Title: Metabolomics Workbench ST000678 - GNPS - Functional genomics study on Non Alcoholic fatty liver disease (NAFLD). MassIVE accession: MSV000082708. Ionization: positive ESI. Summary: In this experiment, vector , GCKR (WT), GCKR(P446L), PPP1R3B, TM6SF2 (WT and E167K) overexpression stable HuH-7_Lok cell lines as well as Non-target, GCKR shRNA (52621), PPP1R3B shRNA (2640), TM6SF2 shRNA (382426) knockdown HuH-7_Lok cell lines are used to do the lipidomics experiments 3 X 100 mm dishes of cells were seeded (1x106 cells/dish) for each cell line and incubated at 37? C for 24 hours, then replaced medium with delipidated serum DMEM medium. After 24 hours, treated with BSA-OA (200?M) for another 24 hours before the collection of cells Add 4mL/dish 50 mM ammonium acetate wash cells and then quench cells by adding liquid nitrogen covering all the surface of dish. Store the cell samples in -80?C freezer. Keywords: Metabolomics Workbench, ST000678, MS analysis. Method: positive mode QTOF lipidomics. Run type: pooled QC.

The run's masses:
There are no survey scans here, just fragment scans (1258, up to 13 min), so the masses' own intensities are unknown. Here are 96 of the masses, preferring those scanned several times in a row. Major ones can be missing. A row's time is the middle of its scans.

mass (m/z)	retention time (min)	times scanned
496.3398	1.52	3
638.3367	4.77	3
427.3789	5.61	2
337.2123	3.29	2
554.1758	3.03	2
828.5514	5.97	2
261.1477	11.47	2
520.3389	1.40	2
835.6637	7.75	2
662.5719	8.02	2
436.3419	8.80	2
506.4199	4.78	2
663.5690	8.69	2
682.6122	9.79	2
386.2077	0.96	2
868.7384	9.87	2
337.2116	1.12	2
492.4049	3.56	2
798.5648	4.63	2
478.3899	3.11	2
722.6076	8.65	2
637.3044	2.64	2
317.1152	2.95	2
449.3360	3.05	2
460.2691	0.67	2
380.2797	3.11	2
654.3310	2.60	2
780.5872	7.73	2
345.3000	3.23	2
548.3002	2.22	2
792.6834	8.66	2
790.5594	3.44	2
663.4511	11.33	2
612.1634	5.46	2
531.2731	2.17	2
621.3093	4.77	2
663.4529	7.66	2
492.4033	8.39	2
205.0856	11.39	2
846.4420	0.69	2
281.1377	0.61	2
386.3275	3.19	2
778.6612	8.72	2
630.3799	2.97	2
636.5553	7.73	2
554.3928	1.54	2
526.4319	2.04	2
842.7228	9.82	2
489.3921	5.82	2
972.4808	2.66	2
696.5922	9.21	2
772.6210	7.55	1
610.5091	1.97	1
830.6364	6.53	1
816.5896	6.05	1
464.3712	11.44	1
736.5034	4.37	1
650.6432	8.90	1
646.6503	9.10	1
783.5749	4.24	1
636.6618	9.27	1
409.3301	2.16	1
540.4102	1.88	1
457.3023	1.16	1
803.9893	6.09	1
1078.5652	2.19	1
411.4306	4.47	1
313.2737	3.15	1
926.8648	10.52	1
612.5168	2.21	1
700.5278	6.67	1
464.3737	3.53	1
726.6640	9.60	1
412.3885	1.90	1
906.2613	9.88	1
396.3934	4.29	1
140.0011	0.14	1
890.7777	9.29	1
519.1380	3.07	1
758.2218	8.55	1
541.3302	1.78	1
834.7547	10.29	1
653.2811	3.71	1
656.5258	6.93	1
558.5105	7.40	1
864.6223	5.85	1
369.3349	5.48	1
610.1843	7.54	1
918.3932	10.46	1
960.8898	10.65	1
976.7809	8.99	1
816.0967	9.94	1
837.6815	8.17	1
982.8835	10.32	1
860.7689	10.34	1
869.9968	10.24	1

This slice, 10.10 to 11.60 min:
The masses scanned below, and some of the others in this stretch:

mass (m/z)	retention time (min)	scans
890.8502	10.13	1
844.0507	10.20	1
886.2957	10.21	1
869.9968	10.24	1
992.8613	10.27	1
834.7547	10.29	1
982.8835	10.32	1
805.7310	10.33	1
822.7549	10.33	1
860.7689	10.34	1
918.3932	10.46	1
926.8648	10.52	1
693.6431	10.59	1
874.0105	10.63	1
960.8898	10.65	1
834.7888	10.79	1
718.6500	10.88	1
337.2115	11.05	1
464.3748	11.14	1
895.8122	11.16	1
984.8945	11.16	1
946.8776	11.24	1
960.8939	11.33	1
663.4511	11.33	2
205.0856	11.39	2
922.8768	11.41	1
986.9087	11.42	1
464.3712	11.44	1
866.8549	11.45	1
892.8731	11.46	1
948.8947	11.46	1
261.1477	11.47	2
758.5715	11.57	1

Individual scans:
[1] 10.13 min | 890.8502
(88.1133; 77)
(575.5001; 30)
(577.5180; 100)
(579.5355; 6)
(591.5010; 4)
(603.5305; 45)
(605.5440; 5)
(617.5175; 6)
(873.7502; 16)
Best ion formula, uncertain: C57H112NO5+. Another ion of the same compound would help confirm this.

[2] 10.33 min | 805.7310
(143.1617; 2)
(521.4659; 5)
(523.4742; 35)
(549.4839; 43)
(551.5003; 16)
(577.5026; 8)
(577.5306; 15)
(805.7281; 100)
Best ion formula, uncertain: C51H97O6+. Another ion of the same compound would help confirm this.

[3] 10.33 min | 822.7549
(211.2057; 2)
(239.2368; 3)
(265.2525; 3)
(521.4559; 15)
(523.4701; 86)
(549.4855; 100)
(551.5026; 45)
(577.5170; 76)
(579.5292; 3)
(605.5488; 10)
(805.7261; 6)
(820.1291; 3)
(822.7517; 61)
[M+NH4]+ of TG 48:1, C51H96O6 (rule-based lipid annotation).
Fragment ions:
  521.4559 = C33H61O4+
  523.4701 = C33H63O4+
  549.4855 = C35H65O4+
  551.5026 = C35H67O4+
  577.5170 = C37H69O4+
  605.5488 = C39H73O4+
  805.7261 = C51H97O6+
  822.7517 = precursor

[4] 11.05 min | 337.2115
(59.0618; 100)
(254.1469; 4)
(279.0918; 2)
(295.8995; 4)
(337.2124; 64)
Best ion formula, uncertain: C18H29N2O4+.

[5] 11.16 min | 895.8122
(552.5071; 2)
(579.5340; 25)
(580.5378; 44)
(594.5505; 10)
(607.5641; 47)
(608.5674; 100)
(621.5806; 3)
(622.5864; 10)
Best ion formula, uncertain: C57H108NaO5+. Another ion of the same compound would help confirm this.

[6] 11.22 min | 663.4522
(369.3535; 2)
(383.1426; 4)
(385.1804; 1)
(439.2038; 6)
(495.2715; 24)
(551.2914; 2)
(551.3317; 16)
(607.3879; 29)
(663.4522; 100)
Best ion formula, uncertain: C42H64O4P+. Another ion of the same compound would help confirm this.

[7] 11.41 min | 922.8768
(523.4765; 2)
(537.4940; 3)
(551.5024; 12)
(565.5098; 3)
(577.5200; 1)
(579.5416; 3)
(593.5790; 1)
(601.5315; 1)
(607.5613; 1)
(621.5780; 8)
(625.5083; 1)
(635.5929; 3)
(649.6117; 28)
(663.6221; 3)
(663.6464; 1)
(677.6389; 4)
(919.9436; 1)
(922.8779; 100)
Lipid: TG 55:0 (C58H112O6, [M+NH4]+).
Fragment ions:
  551.5024 = C35H67O4+
  621.5780 = C40H77O4+
  649.6117 = C42H81O4+
  922.8779 = precursor

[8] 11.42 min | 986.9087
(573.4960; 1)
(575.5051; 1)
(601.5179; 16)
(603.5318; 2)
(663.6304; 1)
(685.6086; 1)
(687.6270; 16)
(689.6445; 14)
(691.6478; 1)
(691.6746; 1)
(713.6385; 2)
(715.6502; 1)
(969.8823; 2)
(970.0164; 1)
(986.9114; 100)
triacylglycerol; TG 60:3; C63H116O6; [M+NH4]+.
Fragment ions:
  601.5179 = C39H69O4+
  603.5318 = C39H71O4+
  663.6304 = C43H83O4+
  685.6086 = C45H81O4+
  687.6270 = C45H83O4+
  689.6445 = C45H85O4+
  969.8823 = C63H117O6+
  986.9114 = precursor

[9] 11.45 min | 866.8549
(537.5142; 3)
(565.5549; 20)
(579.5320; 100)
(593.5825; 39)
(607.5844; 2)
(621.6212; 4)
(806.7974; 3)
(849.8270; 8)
Best ion formula, uncertain: C55H112NO5+.

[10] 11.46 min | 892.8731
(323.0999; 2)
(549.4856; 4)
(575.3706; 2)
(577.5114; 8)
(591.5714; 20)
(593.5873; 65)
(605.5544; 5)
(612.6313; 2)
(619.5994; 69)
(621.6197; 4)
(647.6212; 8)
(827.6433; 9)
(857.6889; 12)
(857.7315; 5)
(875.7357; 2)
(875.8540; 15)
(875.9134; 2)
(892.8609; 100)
Best ion formula, uncertain: C57H114NO5+.
Fragment ions:
  591.5714 = C39H75O3+
  593.5873 = C39H77O3+
  619.5994 = C41H79O3+
  621.6197 = C41H81O3+
  892.8609 = precursor

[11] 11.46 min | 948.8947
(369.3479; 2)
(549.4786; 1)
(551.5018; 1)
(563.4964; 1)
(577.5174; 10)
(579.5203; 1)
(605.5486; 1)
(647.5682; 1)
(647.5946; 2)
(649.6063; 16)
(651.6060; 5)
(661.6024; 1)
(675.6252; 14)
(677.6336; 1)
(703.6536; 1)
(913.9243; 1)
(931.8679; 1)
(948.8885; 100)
Level 3: TG 57:1 | C60H114O6 | [M+NH4]+. Only the total of carbons and double bonds is known.
Fragment ions:
  551.5018 = C35H67O4+
  577.5174 = C37H69O4+
  605.5486 = C39H73O4+
  647.5946 = C42H79O4+
  675.6252 = C44H83O4+
  931.8679 = C60H115O6+
  948.8885 = precursor

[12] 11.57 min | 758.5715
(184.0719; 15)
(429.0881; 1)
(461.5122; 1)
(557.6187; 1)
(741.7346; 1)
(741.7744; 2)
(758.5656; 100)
phosphatidylcholine; PC 34:2; C42H80NO8P; [M+H]+.
Fragment ions:
  758.5656 = precursor

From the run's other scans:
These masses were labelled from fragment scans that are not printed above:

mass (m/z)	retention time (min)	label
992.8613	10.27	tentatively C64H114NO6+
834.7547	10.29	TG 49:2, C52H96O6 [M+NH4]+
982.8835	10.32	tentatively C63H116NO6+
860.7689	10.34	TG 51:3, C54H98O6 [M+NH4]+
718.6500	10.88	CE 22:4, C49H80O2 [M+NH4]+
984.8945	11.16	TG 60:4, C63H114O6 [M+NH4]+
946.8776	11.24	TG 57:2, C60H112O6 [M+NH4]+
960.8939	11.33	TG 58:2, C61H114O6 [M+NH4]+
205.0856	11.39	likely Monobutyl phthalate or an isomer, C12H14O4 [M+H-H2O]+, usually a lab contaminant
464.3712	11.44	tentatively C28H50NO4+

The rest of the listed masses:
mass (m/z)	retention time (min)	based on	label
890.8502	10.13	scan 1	tentatively C57H112NO5+
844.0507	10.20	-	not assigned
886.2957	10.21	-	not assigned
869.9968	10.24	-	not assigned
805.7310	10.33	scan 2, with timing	probably [M+H]+ of the molecule that gives 822.7549 (TG 48:1)
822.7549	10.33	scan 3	TG 48:1, C51H96O6 [M+NH4]+
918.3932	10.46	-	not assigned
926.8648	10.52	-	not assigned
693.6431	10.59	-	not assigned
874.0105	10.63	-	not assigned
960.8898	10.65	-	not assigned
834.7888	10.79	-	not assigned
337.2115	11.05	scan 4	tentatively C18H29N2O4+
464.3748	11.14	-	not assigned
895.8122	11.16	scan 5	tentatively C57H108NaO5+
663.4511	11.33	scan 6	tentatively C42H64O4P+
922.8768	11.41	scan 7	TG 55:0, C58H112O6 [M+NH4]+
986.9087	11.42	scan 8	TG 60:3, C63H116O6 [M+NH4]+
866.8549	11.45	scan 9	tentatively C55H112NO5+
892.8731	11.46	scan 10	tentatively C57H114NO5+
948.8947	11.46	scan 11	TG 57:1, C60H114O6 [M+NH4]+
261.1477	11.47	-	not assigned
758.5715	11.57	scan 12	PC 34:2, C42H80NO8P [M+H]+

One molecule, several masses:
- At 10.33 min, 2 masses probably come from one molecule, TG 48:1 (C51H96O6): 822.7549 [M+NH4]+ and 805.7310 [M+H]+.